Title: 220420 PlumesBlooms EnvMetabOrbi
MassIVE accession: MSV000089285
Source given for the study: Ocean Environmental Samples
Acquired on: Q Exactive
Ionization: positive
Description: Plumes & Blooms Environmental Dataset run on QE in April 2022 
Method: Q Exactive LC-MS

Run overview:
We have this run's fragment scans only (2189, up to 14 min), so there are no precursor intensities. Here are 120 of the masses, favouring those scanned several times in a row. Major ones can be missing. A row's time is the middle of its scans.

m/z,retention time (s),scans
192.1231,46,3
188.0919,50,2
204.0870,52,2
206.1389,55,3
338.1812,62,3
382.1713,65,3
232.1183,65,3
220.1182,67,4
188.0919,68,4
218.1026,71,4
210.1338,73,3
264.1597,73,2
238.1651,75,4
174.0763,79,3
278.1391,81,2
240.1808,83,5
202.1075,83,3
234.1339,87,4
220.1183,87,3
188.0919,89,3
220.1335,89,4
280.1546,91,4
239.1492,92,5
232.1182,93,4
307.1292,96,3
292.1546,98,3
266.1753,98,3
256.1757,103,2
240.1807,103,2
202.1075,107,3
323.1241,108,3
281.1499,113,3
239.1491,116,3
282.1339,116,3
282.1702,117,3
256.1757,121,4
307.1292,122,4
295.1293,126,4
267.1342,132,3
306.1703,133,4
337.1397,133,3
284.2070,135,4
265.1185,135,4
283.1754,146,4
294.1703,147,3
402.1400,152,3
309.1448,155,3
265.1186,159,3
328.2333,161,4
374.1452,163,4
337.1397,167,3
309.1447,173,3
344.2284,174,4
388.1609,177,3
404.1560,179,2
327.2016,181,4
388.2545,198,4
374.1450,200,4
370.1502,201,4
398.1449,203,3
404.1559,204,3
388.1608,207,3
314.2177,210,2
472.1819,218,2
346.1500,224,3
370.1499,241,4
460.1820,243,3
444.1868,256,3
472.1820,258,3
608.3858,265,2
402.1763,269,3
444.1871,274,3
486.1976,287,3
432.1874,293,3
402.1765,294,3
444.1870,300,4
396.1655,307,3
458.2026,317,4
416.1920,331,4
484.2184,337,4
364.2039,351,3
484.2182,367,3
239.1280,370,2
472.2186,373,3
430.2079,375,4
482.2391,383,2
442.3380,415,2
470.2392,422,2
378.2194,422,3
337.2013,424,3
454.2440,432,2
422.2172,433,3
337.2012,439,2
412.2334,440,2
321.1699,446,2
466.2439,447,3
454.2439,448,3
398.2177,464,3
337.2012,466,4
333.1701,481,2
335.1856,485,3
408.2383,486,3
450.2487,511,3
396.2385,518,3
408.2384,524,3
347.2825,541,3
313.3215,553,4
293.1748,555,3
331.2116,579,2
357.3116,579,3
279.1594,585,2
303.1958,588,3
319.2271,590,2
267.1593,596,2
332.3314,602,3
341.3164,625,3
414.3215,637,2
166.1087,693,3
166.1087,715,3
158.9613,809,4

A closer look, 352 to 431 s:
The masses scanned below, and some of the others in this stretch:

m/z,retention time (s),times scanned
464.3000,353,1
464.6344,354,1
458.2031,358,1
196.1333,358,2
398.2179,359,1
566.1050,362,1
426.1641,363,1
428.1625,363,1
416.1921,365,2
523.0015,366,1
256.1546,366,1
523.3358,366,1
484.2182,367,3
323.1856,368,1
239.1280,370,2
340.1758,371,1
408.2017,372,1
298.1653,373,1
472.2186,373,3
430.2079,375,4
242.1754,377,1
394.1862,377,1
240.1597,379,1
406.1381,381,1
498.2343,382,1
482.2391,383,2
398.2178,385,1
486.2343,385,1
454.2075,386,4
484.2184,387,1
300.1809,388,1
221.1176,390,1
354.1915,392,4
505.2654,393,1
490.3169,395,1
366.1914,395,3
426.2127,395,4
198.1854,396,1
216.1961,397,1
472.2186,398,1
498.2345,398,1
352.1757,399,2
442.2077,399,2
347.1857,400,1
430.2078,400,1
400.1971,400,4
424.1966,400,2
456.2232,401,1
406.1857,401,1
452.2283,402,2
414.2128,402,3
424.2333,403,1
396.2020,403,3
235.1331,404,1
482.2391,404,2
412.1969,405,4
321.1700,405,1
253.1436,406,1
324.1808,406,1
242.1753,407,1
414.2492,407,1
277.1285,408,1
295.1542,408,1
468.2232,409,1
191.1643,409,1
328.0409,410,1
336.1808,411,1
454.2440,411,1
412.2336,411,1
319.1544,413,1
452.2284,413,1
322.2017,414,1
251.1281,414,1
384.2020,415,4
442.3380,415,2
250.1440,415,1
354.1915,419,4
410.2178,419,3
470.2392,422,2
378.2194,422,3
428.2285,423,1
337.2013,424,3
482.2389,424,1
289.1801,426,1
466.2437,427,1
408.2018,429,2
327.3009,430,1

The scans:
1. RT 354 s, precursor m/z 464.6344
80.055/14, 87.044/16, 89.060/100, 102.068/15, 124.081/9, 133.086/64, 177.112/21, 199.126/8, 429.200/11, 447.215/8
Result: By mass alone: 133.086 C6H13O3+, 89.060 C4H9O2+, 87.044 C4H7O2+. Possible markers: 133.086 (polyethylene glycol unit), 89.060 (polyethylene glycol unit). Formula: undetermined. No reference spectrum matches.

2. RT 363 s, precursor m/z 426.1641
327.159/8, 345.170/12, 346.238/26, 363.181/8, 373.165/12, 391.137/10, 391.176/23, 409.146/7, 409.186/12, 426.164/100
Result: Formula: undetermined. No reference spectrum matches.

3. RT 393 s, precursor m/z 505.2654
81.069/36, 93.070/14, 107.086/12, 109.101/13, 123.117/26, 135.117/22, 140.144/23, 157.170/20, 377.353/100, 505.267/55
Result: By mass alone: 157.170 C9H21N2+, 140.144 C9H18N+, 135.117 C10H15+, 123.117 C9H15+, 109.101 C8H13+, 107.086 C8H11+, 93.070 C7H9+. Formula: undetermined. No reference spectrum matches.

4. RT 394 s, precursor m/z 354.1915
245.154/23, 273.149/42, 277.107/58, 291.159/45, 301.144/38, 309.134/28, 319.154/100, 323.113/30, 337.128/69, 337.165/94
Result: Ion C18H28NO6+, likely [M+NH4]+ of C18H24O6; structure open. (p = 0.99).
Peak formulas, by exact mass:
  m/z 337.165 C18H25O6+ (NH3 lost)
  m/z 319.154 C18H23O5+ (H2O + NH3 lost)
  m/z 309.134 C16H21O6+ (C2H7N lost)
  m/z 301.144 C18H21O4+ (2 H2O + NH3 lost)
  m/z 291.159 C17H23O4+ (CH5NO2 lost)
  m/z 277.107 C15H17O5+
  m/z 273.149 C17H21O3+
  m/z 245.154 C16H21O2+

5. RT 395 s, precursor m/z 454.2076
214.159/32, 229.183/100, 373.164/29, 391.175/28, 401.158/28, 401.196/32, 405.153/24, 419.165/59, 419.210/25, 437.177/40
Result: Ion formula C22H32NO9+; adduct and structure open. (p = 0.99).
Peak formulas, by exact mass:
  m/z 391.175 C21H27O7+ (CH5NO2 lost)
  m/z 373.164 C21H25O6+
  m/z 229.183 C16H23N+•
  m/z 214.159 C15H20N+

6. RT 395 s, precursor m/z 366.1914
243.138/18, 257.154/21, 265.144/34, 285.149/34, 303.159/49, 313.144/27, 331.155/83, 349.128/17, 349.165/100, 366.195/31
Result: Ion formula C19H28NO6+; adduct and structure open. (p = 1.00).
Peak formulas, by exact mass:
  m/z 366.195 C19H28NO6+ (precursor)
  m/z 349.165 C19H25O6+ (NH3 lost)
  m/z 331.155 C19H23O5+ (H2O + NH3 lost)
  m/z 313.144 C19H21O4+ (2 H2O + NH3 lost)
  m/z 303.159 C18H23O4+ (CH5NO2 lost)
  m/z 285.149 C18H21O3+
  m/z 265.144 C15H21O4+
  m/z 257.154 C17H21O2+
  m/z 243.138 C16H19O2+

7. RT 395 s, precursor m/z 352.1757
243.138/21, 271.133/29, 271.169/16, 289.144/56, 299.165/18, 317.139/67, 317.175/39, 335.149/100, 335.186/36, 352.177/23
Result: Ion formula C18H26NO6+; adduct and structure open. (p = 1.00).
Peak formulas, by exact mass:
  m/z 352.177 C18H26NO6+ (precursor)
  m/z 335.149 C18H23O6+ (NH3 lost)
  m/z 317.139 C18H21O5+ (H2O + NH3 lost)
  m/z 289.144 C17H21O4+ (CH5NO2 lost)
  m/z 271.133 C17H19O3+
  m/z 243.138 C16H19O2+

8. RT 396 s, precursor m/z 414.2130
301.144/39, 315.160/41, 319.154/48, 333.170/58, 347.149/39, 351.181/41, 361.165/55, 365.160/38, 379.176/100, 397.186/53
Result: Ion C20H32NO8+, likely [M+NH4]+ of C20H28O8; structure open. (p = 0.95).
Peak formulas, by exact mass:
  m/z 397.186 C20H29O8+ (NH3 lost)
  m/z 379.176 C20H27O7+ (H2O + NH3 lost)
  m/z 365.160 C19H25O7+
  m/z 361.165 C20H25O6+ (2 H2O + NH3 lost)
  m/z 351.181 C19H27O6+ (CH5NO2 lost)
  m/z 347.149 C19H23O6+
  m/z 333.170 C19H25O5+
  m/z 319.154 C18H23O5+
  m/z 315.160 C19H23O4+
  m/z 301.144 C18H21O4+

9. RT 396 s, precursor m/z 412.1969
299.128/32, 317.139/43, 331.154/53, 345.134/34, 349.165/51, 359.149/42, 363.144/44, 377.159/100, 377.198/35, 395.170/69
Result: Ion C20H30NO8+, likely [M+NH4]+ of C20H26O8; structure open. (p = 0.95).
Peak formulas, by exact mass:
  m/z 395.170 C20H27O8+ (NH3 lost)
  m/z 377.159 C20H25O7+ (H2O + NH3 lost)
  m/z 363.144 C19H23O7+
  m/z 359.149 C20H23O6+ (2 H2O + NH3 lost)
  m/z 349.165 C19H25O6+ (CH5NO2 lost)
  m/z 345.134 C19H21O6+
  m/z 331.154 C19H23O5+
  m/z 317.139 C18H21O5+
  m/z 299.128 C18H19O4+

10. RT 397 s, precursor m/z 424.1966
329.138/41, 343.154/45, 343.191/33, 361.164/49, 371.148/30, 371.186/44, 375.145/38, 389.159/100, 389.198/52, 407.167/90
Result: Ion C21H30NO8+, likely [M+NH4]+ of C21H26O8; structure open. (p = 0.94).
Peak formulas, by exact mass:
  m/z 389.159 C21H25O7+ (H2O + NH3 lost)
  m/z 375.145 C20H23O7+
  m/z 361.164 C20H25O6+ (CH5NO2 lost)
  m/z 343.154 C20H23O5+
  m/z 329.138 C19H21O5+

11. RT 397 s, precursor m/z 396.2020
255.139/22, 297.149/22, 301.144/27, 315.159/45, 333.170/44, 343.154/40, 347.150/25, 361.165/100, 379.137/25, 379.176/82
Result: Ion C20H30NO7+, likely [M+NH4]+ of C20H26O7; structure open. (p = 0.98).
Peak formulas, by exact mass:
  m/z 379.176 C20H27O7+ (NH3 lost)
  m/z 361.165 C20H25O6+ (H2O + NH3 lost)
  m/z 347.150 C19H23O6+
  m/z 343.154 C20H23O5+ (2 H2O + NH3 lost)
  m/z 333.170 C19H25O5+ (CH5NO2 lost)
  m/z 315.159 C19H23O4+
  m/z 301.144 C18H21O4+
  m/z 297.149 C19H21O3+
  m/z 255.139 C17H19O2+

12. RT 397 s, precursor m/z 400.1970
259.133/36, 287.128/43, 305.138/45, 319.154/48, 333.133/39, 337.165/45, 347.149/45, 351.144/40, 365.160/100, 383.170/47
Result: Ion C19H30NO8+, likely [M+NH4]+ of C19H26O8; structure open. (p = 0.97).
Peak formulas, by exact mass:
  m/z 383.170 C19H27O8+ (NH3 lost)
  m/z 365.160 C19H25O7+ (H2O + NH3 lost)
  m/z 351.144 C18H23O7+
  m/z 347.149 C19H23O6+ (2 H2O + NH3 lost)
  m/z 337.165 C18H25O6+ (CH5NO2 lost)
  m/z 333.133 C18H21O6+
  m/z 319.154 C18H23O5+
  m/z 305.138 C17H21O5+
  m/z 287.128 C17H19O4+
  m/z 259.133 C16H19O3+

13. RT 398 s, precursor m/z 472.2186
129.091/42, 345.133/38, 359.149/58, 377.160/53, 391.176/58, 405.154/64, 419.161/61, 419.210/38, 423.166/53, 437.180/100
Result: Ion C22H34NO10+, likely [M+NH4]+ of C22H30O10; structure open. (p = 0.94).
Peak formulas, by exact mass:
  m/z 437.180 C22H29O9+ (H2O + NH3 lost)
  m/z 423.166 C21H27O9+
  m/z 405.154 C21H25O8+
  m/z 391.176 C21H27O7+
  m/z 377.160 C20H25O7+
  m/z 359.149 C20H23O6+
  m/z 345.133 C19H21O6+
  m/z 129.091 C7H13O2+

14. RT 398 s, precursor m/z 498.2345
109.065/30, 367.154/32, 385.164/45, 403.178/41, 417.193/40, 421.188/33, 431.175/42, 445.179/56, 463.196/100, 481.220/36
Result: Ion formula C24H36NO10+; adduct and structure open. (p = 1.00).
Peak formulas, by exact mass:
  m/z 463.196 C24H31O9+ (H2O + NH3 lost)
  m/z 367.154 C22H23O5+
  m/z 109.065 C7H9O+

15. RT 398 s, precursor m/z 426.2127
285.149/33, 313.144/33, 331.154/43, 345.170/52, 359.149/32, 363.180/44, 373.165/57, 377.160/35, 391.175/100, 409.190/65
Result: Ion C21H32NO8+, likely [M+NH4]+ of C21H28O8; structure open. (p = 0.95).
Peak formulas, by exact mass:
  m/z 391.175 C21H27O7+ (H2O + NH3 lost)
  m/z 377.160 C20H25O7+
  m/z 373.165 C21H25O6+ (2 H2O + NH3 lost)
  m/z 363.180 C20H27O6+ (CH5NO2 lost)
  m/z 359.149 C20H23O6+
  m/z 345.170 C20H25O5+
  m/z 331.154 C19H23O5+
  m/z 313.144 C19H21O4+
  m/z 285.149 C18H21O3+

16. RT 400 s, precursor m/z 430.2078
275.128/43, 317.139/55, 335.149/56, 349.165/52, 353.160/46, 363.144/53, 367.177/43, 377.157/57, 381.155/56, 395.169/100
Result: Ion formula C20H32NO9+; adduct and structure open. (p = 1.00).
Peak formulas, by exact mass:
  m/z 381.155 C19H25O8+
  m/z 363.144 C19H23O7+
  m/z 353.160 C18H25O7+ (C2H7NO2 lost)
  m/z 349.165 C19H25O6+
  m/z 335.149 C18H23O6+
  m/z 317.139 C18H21O5+

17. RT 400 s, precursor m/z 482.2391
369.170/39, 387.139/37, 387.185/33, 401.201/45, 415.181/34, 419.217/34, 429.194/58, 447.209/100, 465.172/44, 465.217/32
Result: Ion formula C24H36NO9+; adduct and structure open. A better scan would help confirm this.

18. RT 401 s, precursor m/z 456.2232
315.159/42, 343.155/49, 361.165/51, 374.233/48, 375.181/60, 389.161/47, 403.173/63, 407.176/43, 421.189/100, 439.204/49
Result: Ion C22H34NO9+, likely [M+NH4]+ of C22H30O9; structure open.

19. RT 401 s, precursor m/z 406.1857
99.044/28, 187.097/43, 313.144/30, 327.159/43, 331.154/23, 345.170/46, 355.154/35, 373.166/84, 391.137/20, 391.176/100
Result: Likely metal adduct ion. (p = 0.50)

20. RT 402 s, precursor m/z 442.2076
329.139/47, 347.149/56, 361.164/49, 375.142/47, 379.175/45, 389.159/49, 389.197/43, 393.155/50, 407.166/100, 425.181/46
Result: Ion formula C21H32NO9+; adduct and structure open. (p = 1.00).
Peak formulas, by exact mass:
  m/z 425.181 C21H29O9+ (NH3 lost)
  m/z 393.155 C20H25O8+
  m/z 389.159 C21H25O7+ (2 H2O + NH3 lost)
  m/z 379.175 C20H27O7+ (CH5NO2 lost)
  m/z 361.164 C20H25O6+
  m/z 347.149 C19H23O6+
  m/z 329.139 C19H21O5+

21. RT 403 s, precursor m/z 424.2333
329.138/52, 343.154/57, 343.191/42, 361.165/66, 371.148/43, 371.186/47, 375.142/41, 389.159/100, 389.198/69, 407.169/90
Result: Ion C22H34NO7+, likely [M+NH4]+ of C22H30O7; structure open. (p = 0.89).
Peak formulas, by exact mass:
  m/z 389.198 C22H29O6+ (H2O + NH3 lost)
  m/z 371.186 C22H27O5+ (2 H2O + NH3 lost)
  m/z 361.165 C20H25O6+
  m/z 343.191 C21H27O4+
  m/z 343.154 C20H23O5+
  m/z 329.138 C19H21O5+

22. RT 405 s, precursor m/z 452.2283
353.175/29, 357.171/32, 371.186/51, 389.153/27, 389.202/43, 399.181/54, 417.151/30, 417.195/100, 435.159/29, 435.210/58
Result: Ion C23H34NO8+, likely [M+NH4]+ of C23H30O8; structure open. (p = 0.94).
Peak formulas, by exact mass:
  m/z 399.181 C23H27O6+ (2 H2O + NH3 lost)
  m/z 371.186 C22H27O5+
  m/z 357.171 C21H25O5+
  m/z 353.175 C22H25O4+

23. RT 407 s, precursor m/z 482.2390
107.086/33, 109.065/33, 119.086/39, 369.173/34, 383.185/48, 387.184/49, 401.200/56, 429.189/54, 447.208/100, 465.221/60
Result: Ion C24H36NO9+, likely [M+NH4]+ of C24H32O9; structure open. A better scan would help confirm this. (p = 0.93).
Peak formulas, by exact mass:
  m/z 383.185 C23H27O5+
  m/z 119.086 C9H11+
  m/z 109.065 C7H9O+
  m/z 107.086 C8H11+

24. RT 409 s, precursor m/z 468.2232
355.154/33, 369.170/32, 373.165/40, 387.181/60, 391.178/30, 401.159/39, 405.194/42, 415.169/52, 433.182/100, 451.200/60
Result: Ion C23H34NO9+, likely [M+NH4]+ of C23H30O9; structure open. (p = 0.97).
Peak formulas, by exact mass:
  m/z 401.159 C22H25O7+
  m/z 387.181 C22H27O6+
  m/z 373.165 C21H25O6+
  m/z 369.170 C22H25O5+
  m/z 355.154 C21H23O5+

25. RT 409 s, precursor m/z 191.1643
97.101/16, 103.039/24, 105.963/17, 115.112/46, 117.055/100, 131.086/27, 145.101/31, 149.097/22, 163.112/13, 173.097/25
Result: Tentative composition C10H23O3+.

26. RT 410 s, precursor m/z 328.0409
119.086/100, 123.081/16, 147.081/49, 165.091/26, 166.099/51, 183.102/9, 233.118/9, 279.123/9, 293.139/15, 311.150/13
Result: By mass alone: 123.081 C8H11O+, 119.086 C9H11+. Tentative formulas, best first: C14H15ClNO4S+ 0.39. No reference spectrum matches.

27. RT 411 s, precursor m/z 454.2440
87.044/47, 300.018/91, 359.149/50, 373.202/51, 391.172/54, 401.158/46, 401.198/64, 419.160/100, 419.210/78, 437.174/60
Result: Ion formula C23H36NO8+; adduct and structure open.

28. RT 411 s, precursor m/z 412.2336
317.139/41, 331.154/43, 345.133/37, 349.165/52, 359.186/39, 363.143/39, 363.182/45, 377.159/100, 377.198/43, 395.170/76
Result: Ion C21H34NO7+, likely [M+NH4]+ of C21H30O7; structure open. (p = 0.95).
Peak formulas, by exact mass:
  m/z 363.182 C20H27O6+
  m/z 359.186 C21H27O5+ (2 H2O + NH3 lost)
  m/z 349.165 C19H25O6+
  m/z 331.154 C19H23O5+
  m/z 317.139 C18H21O5+

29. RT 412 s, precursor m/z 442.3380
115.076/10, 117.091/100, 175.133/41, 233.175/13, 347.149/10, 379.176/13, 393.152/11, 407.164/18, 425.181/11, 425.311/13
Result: [M+NH4]+ of C21H44O8; a weak lead is PPG (7), CC(O)COC(C)COC(C)COC(C)COC(C)COC(C)COC(C)CO or something close to it. (p = 0.52). Class: Organooxygen compounds. A better scan would help confirm this.
Peak formulas, by exact mass:
  m/z 425.311 C21H45O8+ (NH3 lost)
  m/z 233.175 C12H25O4+
  m/z 175.133 C9H19O3+
  m/z 117.091 C6H13O2+
  m/z 115.076 C6H11O2+
Ranked candidates for C21H44O8 [M+NH4]+:
  23% PPG (7), CC(O)COC(C)COC(C)COC(C)COC(C)COC(C)COC(C)CO
  5% OCCCOCCCOCCCOCCCOCCCOCCCOCCCO
  72% none of these

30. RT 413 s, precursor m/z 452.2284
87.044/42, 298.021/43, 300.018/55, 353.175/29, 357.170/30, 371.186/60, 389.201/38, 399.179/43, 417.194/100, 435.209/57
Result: Tentative composition C23H34NO8+. Another ion of the same compound would help confirm this.

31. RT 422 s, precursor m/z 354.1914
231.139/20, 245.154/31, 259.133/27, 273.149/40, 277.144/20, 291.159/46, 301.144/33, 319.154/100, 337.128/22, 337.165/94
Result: Ion C18H28NO6+, likely [M+NH4]+ of C18H24O6; structure open. (p = 0.98).
Peak formulas, by exact mass:
  m/z 337.165 C18H25O6+ (NH3 lost)
  m/z 319.154 C18H23O5+ (H2O + NH3 lost)
  m/z 301.144 C18H21O4+ (2 H2O + NH3 lost)
  m/z 291.159 C17H23O4+ (CH5NO2 lost)
  m/z 277.144 C16H21O4+ (C2H7NO2 lost)
  m/z 273.149 C17H21O3+
  m/z 259.133 C16H19O3+
  m/z 245.154 C16H21O2+
  m/z 231.139 C15H19O2+

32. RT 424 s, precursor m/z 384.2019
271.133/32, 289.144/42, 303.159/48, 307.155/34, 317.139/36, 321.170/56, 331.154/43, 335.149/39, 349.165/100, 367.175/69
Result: Ion C19H30NO7+, likely [M+NH4]+ of C19H26O7; structure open. (p = 0.97).
Peak formulas, by exact mass:
  m/z 367.175 C19H27O7+ (NH3 lost)
  m/z 349.165 C19H25O6+ (H2O + NH3 lost)
  m/z 335.149 C18H23O6+
  m/z 331.154 C19H23O5+ (2 H2O + NH3 lost)
  m/z 321.170 C18H25O5+ (CH5NO2 lost)
  m/z 317.139 C18H21O5+
  m/z 307.155 C17H23O5+ (C2H7NO2 lost)
  m/z 303.159 C18H23O4+
  m/z 289.144 C17H21O4+
  m/z 271.133 C17H19O3+

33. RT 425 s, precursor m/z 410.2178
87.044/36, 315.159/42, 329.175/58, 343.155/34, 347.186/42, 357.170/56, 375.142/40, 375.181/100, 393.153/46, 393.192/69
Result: Ion C21H32NO7+, likely [M+NH4]+ of C21H28O7; structure open. (p = 0.97).
Peak formulas, by exact mass:
  m/z 393.192 C21H29O7+ (NH3 lost)
  m/z 375.181 C21H27O6+ (H2O + NH3 lost)
  m/z 357.170 C21H25O5+ (2 H2O + NH3 lost)
  m/z 347.186 C20H27O5+ (CH5NO2 lost)
  m/z 343.155 C20H23O5+
  m/z 329.175 C20H25O4+
  m/z 315.159 C19H23O4+
  m/z 87.044 C4H7O2+

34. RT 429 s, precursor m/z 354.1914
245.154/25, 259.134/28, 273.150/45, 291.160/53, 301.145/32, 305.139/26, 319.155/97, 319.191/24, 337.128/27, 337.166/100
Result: Ion C18H28NO6+, likely [M+NH4]+ of C18H24O6; structure open. (p = 0.98).
Peak formulas, by exact mass:
  m/z 337.166 C18H25O6+ (NH3 lost)
  m/z 319.155 C18H23O5+ (H2O + NH3 lost)
  m/z 305.139 C17H21O5+
  m/z 301.145 C18H21O4+ (2 H2O + NH3 lost)
  m/z 291.160 C17H23O4+ (CH5NO2 lost)
  m/z 273.150 C17H21O3+
  m/z 259.134 C16H19O3+
  m/z 245.154 C16H21O2+

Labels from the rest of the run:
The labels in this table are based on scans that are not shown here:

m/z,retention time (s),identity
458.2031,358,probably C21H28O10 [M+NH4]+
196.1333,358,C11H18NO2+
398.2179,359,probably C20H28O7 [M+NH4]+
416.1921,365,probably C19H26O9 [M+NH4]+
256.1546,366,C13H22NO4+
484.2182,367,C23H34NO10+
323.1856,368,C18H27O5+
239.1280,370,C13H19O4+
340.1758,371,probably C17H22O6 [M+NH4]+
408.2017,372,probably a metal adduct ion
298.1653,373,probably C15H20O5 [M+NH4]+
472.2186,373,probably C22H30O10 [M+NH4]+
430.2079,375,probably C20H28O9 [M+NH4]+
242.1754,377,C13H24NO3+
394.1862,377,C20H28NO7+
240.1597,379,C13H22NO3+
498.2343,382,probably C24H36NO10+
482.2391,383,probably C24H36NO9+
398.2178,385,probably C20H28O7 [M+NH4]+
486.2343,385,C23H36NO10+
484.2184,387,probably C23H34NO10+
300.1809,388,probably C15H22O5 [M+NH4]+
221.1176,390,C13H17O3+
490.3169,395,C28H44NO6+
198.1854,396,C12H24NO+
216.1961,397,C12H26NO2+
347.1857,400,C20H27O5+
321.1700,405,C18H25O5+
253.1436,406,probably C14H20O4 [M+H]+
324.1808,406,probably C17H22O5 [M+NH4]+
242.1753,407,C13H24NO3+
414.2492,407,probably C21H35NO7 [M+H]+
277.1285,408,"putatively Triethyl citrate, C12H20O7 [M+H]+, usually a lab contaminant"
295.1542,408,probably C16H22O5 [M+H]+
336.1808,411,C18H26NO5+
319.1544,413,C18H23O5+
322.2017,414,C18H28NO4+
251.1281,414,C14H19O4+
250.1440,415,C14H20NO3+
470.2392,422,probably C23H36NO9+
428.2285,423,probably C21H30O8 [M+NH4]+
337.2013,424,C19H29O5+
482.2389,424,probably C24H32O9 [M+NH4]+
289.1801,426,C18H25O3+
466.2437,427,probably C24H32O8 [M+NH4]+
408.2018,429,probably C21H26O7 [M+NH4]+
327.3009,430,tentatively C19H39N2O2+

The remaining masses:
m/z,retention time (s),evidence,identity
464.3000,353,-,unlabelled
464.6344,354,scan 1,unlabelled
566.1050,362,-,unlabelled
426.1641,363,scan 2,unlabelled
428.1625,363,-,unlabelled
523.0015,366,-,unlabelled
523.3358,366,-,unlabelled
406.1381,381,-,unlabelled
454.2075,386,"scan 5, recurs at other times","C22H32NO9+ (perhaps background, or a peak's tail)"
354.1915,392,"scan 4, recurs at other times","probably C18H24O6 [M+NH4]+ (perhaps background, or a peak's tail)"
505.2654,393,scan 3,unlabelled
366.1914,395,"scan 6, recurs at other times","C19H28NO6+ (perhaps background, or a peak's tail)"
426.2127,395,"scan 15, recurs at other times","probably C21H28O8 [M+NH4]+ (perhaps background, or a peak's tail)"
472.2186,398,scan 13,probably C22H30O10 [M+NH4]+
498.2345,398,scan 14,C24H36NO10+
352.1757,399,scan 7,C18H26NO6+
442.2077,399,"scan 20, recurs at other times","C21H32NO9+ (perhaps background, or a peak's tail)"
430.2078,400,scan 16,C20H32NO9+
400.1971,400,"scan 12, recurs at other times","probably C19H26O8 [M+NH4]+ (perhaps background, or a peak's tail)"
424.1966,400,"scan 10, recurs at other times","probably C21H26O8 [M+NH4]+ (perhaps background, or a peak's tail)"
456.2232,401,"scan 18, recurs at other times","probably C22H30O9 [M+NH4]+ (perhaps background, or a peak's tail)"
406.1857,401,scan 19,probably a metal adduct ion
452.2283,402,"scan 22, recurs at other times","probably C23H30O8 [M+NH4]+ (perhaps background, or a peak's tail)"
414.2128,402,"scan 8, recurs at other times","probably C20H28O8 [M+NH4]+ (perhaps background, or a peak's tail)"
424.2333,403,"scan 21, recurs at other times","probably C22H30O7 [M+NH4]+ (perhaps background, or a peak's tail)"
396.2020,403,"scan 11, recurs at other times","probably C20H26O7 [M+NH4]+ (perhaps background, or a peak's tail)"
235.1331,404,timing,probably [M+H-H2O]+ of the molecule that gives 253.1436 (C14H20O4)
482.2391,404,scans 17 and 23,probably C24H32O9 [M+NH4]+
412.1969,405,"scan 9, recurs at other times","probably C20H26O8 [M+NH4]+ (perhaps background, or a peak's tail)"
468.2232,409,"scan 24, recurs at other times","probably C23H30O9 [M+NH4]+ (perhaps background, or a peak's tail)"
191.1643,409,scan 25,tentatively C10H23O3+
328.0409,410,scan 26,unlabelled
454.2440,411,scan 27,probably C23H36NO8+
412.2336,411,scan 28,probably C21H30O7 [M+NH4]+
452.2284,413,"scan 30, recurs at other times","tentatively C23H34NO8+ (perhaps background, or a peak's tail)"
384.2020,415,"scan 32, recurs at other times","probably C19H26O7 [M+NH4]+ (perhaps background, or a peak's tail)"
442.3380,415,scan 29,"tentatively PPG (7) or an isomer, C21H44O8 [M+NH4]+, usually a lab contaminant"
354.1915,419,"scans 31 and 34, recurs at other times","probably C18H24O6 [M+NH4]+ (perhaps background, or a peak's tail)"
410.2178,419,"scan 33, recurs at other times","probably C21H28O7 [M+NH4]+ (perhaps background, or a peak's tail)"
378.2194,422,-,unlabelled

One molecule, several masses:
- At 406 s, 2 masses probably come from one molecule, C14H20O4: 253.1436 [M+H]+ and 235.1331 [M+H-H2O]+.